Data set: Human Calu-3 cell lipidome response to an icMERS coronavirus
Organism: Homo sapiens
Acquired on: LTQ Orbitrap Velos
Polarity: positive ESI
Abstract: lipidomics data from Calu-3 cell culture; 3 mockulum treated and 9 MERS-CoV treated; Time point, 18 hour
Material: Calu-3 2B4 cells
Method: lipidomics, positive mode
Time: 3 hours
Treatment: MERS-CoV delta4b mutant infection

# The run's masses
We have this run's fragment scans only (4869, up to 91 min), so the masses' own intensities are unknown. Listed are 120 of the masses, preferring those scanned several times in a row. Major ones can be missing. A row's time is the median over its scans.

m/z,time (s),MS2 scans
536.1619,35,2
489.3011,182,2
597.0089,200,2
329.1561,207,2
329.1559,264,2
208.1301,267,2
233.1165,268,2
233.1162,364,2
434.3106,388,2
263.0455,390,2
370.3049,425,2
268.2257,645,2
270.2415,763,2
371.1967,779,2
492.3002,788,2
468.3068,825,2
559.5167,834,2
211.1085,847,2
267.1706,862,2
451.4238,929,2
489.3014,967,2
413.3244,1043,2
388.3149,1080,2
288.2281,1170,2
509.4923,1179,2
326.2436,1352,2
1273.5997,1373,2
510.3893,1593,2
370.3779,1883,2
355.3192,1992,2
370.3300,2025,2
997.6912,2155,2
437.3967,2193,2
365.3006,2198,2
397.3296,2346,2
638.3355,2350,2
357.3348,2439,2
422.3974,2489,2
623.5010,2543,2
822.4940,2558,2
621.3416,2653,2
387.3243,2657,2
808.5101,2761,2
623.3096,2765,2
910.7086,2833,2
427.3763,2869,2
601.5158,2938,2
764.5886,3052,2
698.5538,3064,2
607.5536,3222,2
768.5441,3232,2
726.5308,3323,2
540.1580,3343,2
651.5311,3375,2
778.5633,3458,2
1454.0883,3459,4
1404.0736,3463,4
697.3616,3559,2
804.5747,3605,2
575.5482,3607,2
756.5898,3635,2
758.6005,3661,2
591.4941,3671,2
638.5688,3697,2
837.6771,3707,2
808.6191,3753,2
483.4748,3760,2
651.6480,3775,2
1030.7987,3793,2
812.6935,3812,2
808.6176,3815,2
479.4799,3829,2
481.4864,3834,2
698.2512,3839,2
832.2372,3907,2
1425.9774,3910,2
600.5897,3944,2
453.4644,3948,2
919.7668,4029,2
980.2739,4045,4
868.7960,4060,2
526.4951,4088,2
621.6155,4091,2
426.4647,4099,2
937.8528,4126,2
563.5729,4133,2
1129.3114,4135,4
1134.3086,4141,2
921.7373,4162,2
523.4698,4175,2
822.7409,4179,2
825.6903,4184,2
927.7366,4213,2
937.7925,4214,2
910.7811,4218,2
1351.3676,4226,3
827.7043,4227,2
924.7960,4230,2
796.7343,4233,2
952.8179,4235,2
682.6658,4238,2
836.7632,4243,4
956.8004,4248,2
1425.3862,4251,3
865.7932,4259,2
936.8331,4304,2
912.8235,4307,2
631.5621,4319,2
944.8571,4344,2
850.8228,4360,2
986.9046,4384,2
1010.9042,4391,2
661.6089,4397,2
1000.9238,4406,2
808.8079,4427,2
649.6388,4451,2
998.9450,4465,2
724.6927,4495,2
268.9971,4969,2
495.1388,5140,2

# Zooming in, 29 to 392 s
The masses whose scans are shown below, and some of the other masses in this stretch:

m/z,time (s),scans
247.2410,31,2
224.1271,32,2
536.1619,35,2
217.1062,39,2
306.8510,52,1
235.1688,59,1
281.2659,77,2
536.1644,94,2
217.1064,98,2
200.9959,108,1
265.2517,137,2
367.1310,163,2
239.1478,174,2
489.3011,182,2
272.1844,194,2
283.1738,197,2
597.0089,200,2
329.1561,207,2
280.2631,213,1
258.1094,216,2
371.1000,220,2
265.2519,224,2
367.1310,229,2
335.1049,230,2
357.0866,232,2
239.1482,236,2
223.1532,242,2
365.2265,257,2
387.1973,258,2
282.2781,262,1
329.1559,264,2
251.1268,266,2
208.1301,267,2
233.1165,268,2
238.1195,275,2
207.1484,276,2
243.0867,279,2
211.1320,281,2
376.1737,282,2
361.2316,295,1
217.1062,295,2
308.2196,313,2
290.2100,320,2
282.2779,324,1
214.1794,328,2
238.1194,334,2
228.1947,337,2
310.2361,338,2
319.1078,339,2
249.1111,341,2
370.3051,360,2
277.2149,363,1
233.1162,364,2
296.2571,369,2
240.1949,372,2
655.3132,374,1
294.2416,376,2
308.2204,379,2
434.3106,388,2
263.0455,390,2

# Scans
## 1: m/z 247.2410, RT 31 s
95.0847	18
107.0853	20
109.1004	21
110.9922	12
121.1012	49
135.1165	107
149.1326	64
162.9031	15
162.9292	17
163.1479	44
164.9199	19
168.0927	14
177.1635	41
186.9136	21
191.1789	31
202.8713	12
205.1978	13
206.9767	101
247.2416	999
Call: The ion is C18H31+. This ion alone may not settle the call. (p = 0.94).
Peaks: 95.0847 C7H11+; 107.0853 C8H11+; 109.1004 C8H13+; 121.1012 C9H13+; 135.1165 C10H15+; 149.1326 C11H17+ loss of C7H14; 163.1479 C12H19+ loss of C6H12; 177.1635 C13H21+ loss of C5H10; 191.1789 C14H23+ loss of C4H8; 247.2416 C18H31+ precursor

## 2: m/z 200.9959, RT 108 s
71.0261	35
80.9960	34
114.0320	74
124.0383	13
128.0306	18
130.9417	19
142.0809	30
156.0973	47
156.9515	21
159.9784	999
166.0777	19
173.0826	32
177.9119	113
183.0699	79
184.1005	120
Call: Reads as inorganic or metal-containing ion. This scan alone may not settle the call. (p = 0.78)

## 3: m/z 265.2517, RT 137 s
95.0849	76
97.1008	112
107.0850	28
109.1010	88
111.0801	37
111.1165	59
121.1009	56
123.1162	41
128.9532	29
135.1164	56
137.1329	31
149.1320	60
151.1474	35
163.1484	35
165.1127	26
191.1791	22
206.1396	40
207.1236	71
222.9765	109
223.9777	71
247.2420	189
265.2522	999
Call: The ion is C18H33O+. (p = 1.00). Likely class: Fatty Acyls.
Peaks: 95.0849 C7H11+; 97.1008 C7H13+; 107.0850 C8H11+; 109.1010 C8H13+; 111.0801 C7H11O+; 111.1165 C8H15+; 121.1009 C9H13+; 123.1162 C9H15+; 135.1164 C10H15+; 137.1329 C10H17+; 149.1320 C11H17+; 151.1474 C11H19+; 163.1484 C12H19+; 191.1791 C14H23+ loss of C4H10O; 247.2420 C18H31+ loss of H2O; 265.2522 C18H33O+ precursor

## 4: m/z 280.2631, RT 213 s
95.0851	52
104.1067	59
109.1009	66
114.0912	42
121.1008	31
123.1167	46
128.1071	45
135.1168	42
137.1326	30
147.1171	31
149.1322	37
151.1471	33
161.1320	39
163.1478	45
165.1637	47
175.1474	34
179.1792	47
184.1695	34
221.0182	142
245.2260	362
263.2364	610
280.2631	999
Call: Ion formula probably C18H34NO+. (p = 0.84).
Peaks: 95.0851 C7H11+; 104.1067 C5H14NO+; 109.1009 C8H13+; 114.0912 C6H12NO+; 121.1008 C9H13+; 123.1167 C9H15+; 128.1071 C7H14NO+; 135.1168 C10H15+; 137.1326 C10H17+; 147.1171 C11H15+; 149.1322 C11H17+; 151.1471 C11H19+; 163.1478 C12H19+; 165.1637 C12H21+; 179.1792 C13H23+; 184.1695 C11H22NO+ loss of C7H12; 245.2260 C18H29+ loss of H2O + NH3; 263.2364 C18H31O+ loss of NH3; 280.2631 C18H34NO+ precursor

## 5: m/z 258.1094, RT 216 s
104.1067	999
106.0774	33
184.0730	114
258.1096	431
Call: The ion is C8H21NO6P+. (p = 0.92). Likely class: Glycerophospholipids.
Peaks: 104.1067 C5H14NO+; 184.0730 C5H15NO4P+ loss of C3H6O2; 258.1096 C8H21NO6P+ precursor

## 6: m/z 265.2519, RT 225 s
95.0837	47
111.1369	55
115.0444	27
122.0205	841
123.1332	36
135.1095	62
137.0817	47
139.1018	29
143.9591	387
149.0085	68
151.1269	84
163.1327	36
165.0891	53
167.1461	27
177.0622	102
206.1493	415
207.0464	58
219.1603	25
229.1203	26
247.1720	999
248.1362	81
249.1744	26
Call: Ion formula probably C18H33O+. This scan alone may not settle the call. Some main peaks are unassigned, so the spectrum may be mixed.

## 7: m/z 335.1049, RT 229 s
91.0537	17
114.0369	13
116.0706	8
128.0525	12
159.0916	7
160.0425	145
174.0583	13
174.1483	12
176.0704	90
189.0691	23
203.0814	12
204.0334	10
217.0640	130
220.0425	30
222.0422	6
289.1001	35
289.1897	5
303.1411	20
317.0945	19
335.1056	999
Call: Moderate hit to Penicillin G, CC1(C)SC2C(NC(=O)Cc3ccccc3)C(=O)N2C1C(=O)O; C16H18N2O4S as [M+H]+. The formula is firmer than the structure.
Peaks: 91.0537 C7H7+; 114.0369 C5H8NS+; 116.0706 C5H10NO2+; 128.0525 C6H10NS+; 160.0425 C6H10NO2S+; 174.0583 C7H12NO2S+; 176.0704 C10H10NO2+; 203.0814 C11H11N2O2+; 217.0640 C8H13N2O3S+; 220.0425 C11H10NO2S+; 289.1001 C15H17N2O2S+ loss of CH2O2; 317.0945 C16H17N2O3S+ loss of H2O; 335.1056 C16H19N2O4S+ precursor

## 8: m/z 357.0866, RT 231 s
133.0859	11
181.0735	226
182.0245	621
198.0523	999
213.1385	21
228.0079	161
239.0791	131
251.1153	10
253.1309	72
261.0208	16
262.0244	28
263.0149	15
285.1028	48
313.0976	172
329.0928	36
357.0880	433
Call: Elutes with scan 7, and the two masses fit one molecule, C16H18N2O4S, as [M+H]+ there and [M+Na]+ here. [M+Na]+ of C16H18N2O4S; probably Penicillin G, CC1(C)SC2C(NC(=O)Cc3ccccc3)C(=O)N2C1C(=O)O or a near isomer. (p = 0.89). Likely class: Peptidomimetics.
Peaks: 181.0735 C10H10N2Na+; 198.0523 C10H9NNaO2+; 228.0079 C10H7NNaO2S+; 239.0791 C12H12N2NaO2+; 253.1309 C14H18N2NaO+; 285.1028 C14H18N2NaOS+ loss of C2O3; 313.0976 C15H18N2NaO2S+ loss of CO2; 357.0880 C16H18N2NaO4S+ precursor

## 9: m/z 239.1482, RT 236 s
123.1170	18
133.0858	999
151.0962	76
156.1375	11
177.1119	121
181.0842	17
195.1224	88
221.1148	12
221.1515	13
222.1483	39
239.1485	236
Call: pentaethylene glycol, OCCOCCOCCOCCOCCO or a close isomer (C10H22O6, [M+H]+). (p = 0.93). Likely class: Organooxygen compounds.
Peaks: 133.0858 C6H13O3+; 151.0962 C6H15O4+ loss of C4H8O2; 177.1119 C8H17O4+ loss of C2H6O2; 195.1224 C8H19O5+ loss of C2H4O; 239.1485 C10H23O6+ precursor
Chance of each structure for C10H22O6 [M+H]+: pentaethylene glycol, OCCOCCOCCOCCOCCO, p=47%; not listed, p=53%

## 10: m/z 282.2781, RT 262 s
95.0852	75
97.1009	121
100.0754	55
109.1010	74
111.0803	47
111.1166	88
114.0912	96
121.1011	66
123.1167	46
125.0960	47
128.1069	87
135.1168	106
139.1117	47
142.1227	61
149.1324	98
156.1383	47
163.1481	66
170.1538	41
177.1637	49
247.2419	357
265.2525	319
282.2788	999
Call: Lipid FA 18:1 amide (C18H35NO, [M+H]+), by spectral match. The chain is known only by its carbons and double bonds. Compound class: fatty acid amide.
Peaks: 95.0852 C7H11+; 97.1009 C7H13+; 100.0754 C5H10NO+; 109.1010 C8H13+; 111.0803 C7H11O+; 111.1166 C8H15+; 114.0912 C6H12NO+; 121.1011 C9H13+; 123.1167 C9H15+; 125.0960 C8H13O+; 128.1069 C7H14NO+; 135.1168 C10H15+; 139.1117 C9H15O+; 142.1227 C8H16NO+; 149.1324 C11H17+; 156.1383 C9H18NO+; 170.1538 C10H20NO+; 247.2419 C18H31+ loss of H2O + NH3; 265.2525 C18H33O+ loss of NH3; 282.2788 C18H36NO+ precursor

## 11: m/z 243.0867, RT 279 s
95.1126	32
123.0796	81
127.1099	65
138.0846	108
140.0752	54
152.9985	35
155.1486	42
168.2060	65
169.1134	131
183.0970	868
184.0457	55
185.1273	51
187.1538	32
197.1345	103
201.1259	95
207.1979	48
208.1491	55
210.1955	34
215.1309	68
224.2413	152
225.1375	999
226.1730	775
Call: The ion is C12H11N4O2+. This scan alone may not settle the call. Some main peaks are unassigned, so the spectrum may be mixed.

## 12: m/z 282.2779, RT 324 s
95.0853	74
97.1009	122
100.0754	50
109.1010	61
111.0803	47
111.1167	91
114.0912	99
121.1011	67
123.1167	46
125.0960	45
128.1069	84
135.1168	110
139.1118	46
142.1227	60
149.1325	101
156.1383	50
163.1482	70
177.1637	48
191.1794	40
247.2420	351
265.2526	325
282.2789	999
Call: Lipid FA 18:1 amide (C18H35NO, [M+H]+), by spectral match.
Peaks: 95.0853 C7H11+; 97.1009 C7H13+; 100.0754 C5H10NO+; 109.1010 C8H13+; 111.0803 C7H11O+; 111.1167 C8H15+; 114.0912 C6H12NO+; 121.1011 C9H13+; 123.1167 C9H15+; 125.0960 C8H13O+; 128.1069 C7H14NO+; 135.1168 C10H15+; 139.1118 C9H15O+; 142.1227 C8H16NO+; 149.1325 C11H17+; 156.1383 C9H18NO+; 247.2420 C18H31+ loss of H2O + NH3; 265.2526 C18H33O+ loss of NH3; 282.2789 C18H36NO+ precursor

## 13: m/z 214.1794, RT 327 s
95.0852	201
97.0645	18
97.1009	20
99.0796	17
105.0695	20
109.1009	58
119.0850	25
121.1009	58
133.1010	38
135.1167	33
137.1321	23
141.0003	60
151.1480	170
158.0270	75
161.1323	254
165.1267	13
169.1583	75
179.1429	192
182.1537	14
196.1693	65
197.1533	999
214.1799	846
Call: The ion is C12H24NO2+. (p = 0.95).
Peaks: 95.0852 C7H11+; 109.1009 C8H13+; 121.1009 C9H13+; 151.1480 C11H19+ loss of CH5NO2; 161.1323 C12H17+ loss of 2 H2O + NH3; 169.1583 C11H21O+ loss of CH3NO; 179.1429 C12H19O+ loss of H2O + NH3; 196.1693 C12H22NO+ loss of H2O; 197.1533 C12H21O2+ loss of NH3; 214.1799 C12H24NO2+ precursor

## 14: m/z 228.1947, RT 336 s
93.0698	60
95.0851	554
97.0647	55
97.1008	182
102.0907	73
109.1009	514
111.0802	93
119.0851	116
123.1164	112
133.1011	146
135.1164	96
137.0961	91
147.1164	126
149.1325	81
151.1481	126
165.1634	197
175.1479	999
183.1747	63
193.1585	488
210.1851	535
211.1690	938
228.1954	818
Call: The ion is C13H26NO2+. (p = 1.00). Likely class: Fatty Acyls.
Peaks: 93.0698 C7H9+; 95.0851 C7H11+; 97.0647 C6H9O+; 97.1008 C7H13+; 102.0907 C5H12NO+; 109.1009 C8H13+; 111.0802 C7H11O+; 119.0851 C9H11+; 123.1164 C9H15+; 133.1011 C10H13+; 135.1164 C10H15+; 147.1164 C11H15+; 149.1325 C11H17+; 151.1481 C11H19+ loss of C2H7NO2; 165.1634 C12H21+ loss of CH5NO2; 175.1479 C13H19+ loss of 2 H2O + NH3; 183.1747 C12H23O+ loss of CH3NO; 193.1585 C13H21O+ loss of H2O + NH3; 210.1851 C13H24NO+ loss of H2O; 211.1690 C13H23O2+ loss of NH3; 228.1954 C13H26NO2+ precursor

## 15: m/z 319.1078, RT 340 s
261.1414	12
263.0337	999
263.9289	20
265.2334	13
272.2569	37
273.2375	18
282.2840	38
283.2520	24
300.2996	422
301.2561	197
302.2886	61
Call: Ion formula probably C16H16FN2O4+. Some main peaks are unassigned, so the spectrum may be mixed.

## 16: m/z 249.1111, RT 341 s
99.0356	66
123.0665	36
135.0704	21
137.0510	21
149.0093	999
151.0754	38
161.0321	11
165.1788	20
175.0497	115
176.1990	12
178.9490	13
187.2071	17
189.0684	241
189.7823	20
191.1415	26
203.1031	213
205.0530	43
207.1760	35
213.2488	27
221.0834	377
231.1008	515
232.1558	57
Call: Ion formula probably C14H17O4+. Some main peaks are unassigned, so the spectrum may be mixed.

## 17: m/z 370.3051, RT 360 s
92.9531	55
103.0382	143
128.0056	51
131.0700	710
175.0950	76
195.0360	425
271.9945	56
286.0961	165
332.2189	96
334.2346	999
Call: By mass alone: 131.0700 C6H11O3+, 103.0382 C4H7O3+. No confident formula. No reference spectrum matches.

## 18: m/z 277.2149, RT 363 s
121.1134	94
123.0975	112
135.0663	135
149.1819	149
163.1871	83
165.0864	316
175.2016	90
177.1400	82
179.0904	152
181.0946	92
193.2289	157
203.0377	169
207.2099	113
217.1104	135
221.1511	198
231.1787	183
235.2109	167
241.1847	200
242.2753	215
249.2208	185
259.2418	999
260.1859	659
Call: Ion formula probably C18H29O2+. Some main peaks are unassigned, so the spectrum may be mixed.

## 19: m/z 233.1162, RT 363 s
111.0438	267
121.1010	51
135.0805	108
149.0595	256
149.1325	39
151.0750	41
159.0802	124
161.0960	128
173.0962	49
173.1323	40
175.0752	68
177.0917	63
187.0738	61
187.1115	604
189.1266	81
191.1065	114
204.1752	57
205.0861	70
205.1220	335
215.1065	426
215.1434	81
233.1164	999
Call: The ion is C14H17O3+. (p = 0.99).
Peaks: 111.0438 C6H7O2+; 121.1010 C9H13+; 135.0805 C9H11O+ loss of C5H6O2; 149.0595 C9H9O2+ loss of C5H8O; 149.1325 C11H17+ loss of C3O3; 151.0750 C9H11O2+ loss of C5H6O; 159.0802 C11H11O+ loss of C3H6O2; 161.0960 C11H13O+ loss of C3H4O2; 173.0962 C12H13O+ loss of C2H4O2; 175.0752 C11H11O2+ loss of C3H6O; 177.0917 C11H13O2+ loss of C3H4O; 187.1115 C13H15O+ loss of CH2O2; 189.1266 C13H17O+ loss of CO2; 191.1065 C12H15O2+ loss of C2H2O; 205.0861 C12H13O3+ loss of C2H4; 205.1220 C13H17O2+ loss of CO; 215.1065 C14H15O2+ loss of H2O; 233.1164 C14H17O3+ precursor

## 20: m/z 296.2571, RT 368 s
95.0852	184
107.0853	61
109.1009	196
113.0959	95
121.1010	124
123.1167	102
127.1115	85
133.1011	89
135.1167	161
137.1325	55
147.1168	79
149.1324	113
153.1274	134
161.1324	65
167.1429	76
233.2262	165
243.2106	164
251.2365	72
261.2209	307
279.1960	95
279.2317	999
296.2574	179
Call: The ion is C18H34NO2+. (p = 1.00).
Peaks: 95.0852 C7H11+; 107.0853 C8H11+; 109.1009 C8H13+; 113.0959 C7H13O+; 121.1010 C9H13+; 123.1167 C9H15+; 127.1115 C8H15O+; 133.1011 C10H13+; 135.1167 C10H15+; 137.1325 C10H17+; 147.1168 C11H15+; 149.1324 C11H17+; 153.1274 C10H17O+; 161.1324 C12H17+; 167.1429 C11H19O+; 233.2262 C17H29+ loss of CH5NO2; 243.2106 C18H27+ loss of 2 H2O + NH3; 251.2365 C17H31O+ loss of CH3NO; 261.2209 C18H29O+ loss of H2O + NH3; 279.2317 C18H31O2+ loss of NH3; 296.2574 C18H34NO2+ precursor

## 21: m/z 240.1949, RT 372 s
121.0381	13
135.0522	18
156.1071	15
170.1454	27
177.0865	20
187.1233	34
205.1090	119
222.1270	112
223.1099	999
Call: Ion formula probably C14H26NO2+. Some main peaks are unassigned, so the spectrum may be mixed.

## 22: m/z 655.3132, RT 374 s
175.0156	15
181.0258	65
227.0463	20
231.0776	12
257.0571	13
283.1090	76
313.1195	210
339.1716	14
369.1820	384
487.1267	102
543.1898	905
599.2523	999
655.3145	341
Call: Neutral losses: C4H8 to 599.2523. Ranked ion formulas (unconfirmed): C40H44N2NaO5+ 0.19. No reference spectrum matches.

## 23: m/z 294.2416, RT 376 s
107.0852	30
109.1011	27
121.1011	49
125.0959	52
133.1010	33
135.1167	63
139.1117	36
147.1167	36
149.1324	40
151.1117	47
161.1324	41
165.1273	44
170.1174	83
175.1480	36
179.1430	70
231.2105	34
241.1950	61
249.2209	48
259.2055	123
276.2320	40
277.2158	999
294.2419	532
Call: The ion is C18H32NO2+. (p = 1.00).
Peaks: 121.1011 C9H13+; 125.0959 C8H13O+; 135.1167 C10H15+; 149.1324 C11H17+; 151.1117 C10H15O+; 161.1324 C12H17+; 165.1273 C11H17O+; 170.1174 C9H16NO2+; 179.1430 C12H19O+; 241.1950 C18H25+ loss of 2 H2O + NH3; 249.2209 C17H29O+ loss of CH3NO; 259.2055 C18H27O+ loss of H2O + NH3; 276.2320 C18H30NO+ loss of H2O; 277.2158 C18H29O2+ loss of NH3; 294.2419 C18H32NO2+ precursor

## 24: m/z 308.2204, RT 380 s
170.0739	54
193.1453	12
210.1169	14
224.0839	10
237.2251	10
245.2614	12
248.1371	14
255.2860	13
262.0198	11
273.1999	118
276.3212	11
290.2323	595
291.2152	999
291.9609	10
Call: The ion is C18H30NO3+. This scan alone may not settle the call. Some main peaks are unassigned, so the spectrum may be mixed.

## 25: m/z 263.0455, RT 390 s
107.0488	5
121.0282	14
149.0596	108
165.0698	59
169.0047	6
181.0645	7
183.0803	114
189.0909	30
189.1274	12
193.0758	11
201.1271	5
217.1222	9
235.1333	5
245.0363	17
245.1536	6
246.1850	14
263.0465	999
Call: Neutral losses: H2O to 245.0363, HPO3 to 183.0803, H3PO4 to 165.0698. Ranked ion formulas (unconfirmed): C13H12O4P+ 0.77; C14H12ClO3+ 0.21. Top candidate: [M+H]+ of C13H11O4P. Assuming C13H12O4P+: assigned ions: 245.0363 C13H10O3P+, 183.0803 C13H11O+, 181.0645 C13H9O+, 169.0047 C7H6O3P+, 165.0698 C13H9+, 107.0488 C7H7O+. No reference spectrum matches.

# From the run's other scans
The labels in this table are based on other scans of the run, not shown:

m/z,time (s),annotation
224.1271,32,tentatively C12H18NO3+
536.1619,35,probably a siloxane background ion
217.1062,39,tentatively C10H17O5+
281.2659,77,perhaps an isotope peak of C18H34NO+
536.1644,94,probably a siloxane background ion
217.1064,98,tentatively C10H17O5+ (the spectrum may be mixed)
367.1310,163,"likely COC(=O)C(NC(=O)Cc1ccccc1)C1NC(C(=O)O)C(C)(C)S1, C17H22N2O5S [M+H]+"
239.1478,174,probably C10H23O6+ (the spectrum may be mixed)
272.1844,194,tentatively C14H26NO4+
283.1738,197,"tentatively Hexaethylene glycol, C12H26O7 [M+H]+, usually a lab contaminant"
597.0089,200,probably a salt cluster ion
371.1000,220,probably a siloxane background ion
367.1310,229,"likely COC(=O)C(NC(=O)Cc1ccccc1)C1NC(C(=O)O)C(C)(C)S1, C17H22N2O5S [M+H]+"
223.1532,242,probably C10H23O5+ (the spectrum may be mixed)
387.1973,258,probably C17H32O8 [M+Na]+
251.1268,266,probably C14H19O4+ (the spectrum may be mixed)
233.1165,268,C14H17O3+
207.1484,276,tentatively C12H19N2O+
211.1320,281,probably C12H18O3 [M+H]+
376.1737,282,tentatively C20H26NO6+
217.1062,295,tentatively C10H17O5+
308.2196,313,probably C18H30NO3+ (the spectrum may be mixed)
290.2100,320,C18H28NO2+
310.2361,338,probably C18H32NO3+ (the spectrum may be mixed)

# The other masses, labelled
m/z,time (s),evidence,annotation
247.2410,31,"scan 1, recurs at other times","probably C18H31+ (perhaps background, or a peak's tail)"
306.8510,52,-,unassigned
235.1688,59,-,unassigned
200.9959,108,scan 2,probably an inorganic or metal-containing ion
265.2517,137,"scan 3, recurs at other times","C18H33O+ (perhaps background, or a peak's tail)"
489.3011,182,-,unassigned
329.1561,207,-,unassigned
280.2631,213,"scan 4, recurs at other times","tentatively C18H34NO+ (perhaps background, or a peak's tail)"
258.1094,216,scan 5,C8H21NO6P+
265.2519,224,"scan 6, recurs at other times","tentatively C18H33O+ (the spectrum may be mixed) (perhaps background, or a peak's tail)"
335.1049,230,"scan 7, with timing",probably [M+H]+ of the molecule that gives 357.0866 (likely Penicillin G or an isomer)
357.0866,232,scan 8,"likely Penicillin G or an isomer, C16H18N2O4S [M+Na]+"
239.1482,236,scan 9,"pentaethylene glycol or an isomer, C10H22O6 [M+H]+, usually a lab contaminant"
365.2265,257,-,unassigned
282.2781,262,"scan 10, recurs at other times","putatively FA 18:1 amide, C18H35NO [M+H]+, usually a lab contaminant (perhaps background, or a peak's tail)"
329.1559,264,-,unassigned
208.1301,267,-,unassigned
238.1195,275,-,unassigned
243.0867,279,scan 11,probably C12H11N4O2+ (the spectrum may be mixed)
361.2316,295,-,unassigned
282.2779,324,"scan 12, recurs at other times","putatively FA 18:1 amide, C18H35NO [M+H]+, usually a lab contaminant (perhaps background, or a peak's tail)"
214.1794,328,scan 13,C12H24NO2+
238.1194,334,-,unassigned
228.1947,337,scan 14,C13H26NO2+
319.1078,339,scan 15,tentatively C16H16FN2O4+ (the spectrum may be mixed)
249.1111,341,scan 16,tentatively C14H17O4+ (the spectrum may be mixed)
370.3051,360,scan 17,unassigned
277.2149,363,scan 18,tentatively C18H29O2+ (the spectrum may be mixed)
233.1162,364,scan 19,C14H17O3+
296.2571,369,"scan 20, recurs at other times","C18H34NO2+ (perhaps background, or a peak's tail)"
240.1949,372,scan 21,tentatively C14H26NO2+ (the spectrum may be mixed)
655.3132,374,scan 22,unassigned
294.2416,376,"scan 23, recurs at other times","C18H32NO2+ (perhaps background, or a peak's tail)"
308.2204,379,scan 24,probably C18H30NO3+ (the spectrum may be mixed)
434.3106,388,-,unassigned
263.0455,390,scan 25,unassigned

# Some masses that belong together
- At 232 s, 2 masses probably come from one molecule, likely Penicillin G or an isomer (C16H18N2O4S): 357.0866 [M+Na]+ and 335.1049 [M+H]+.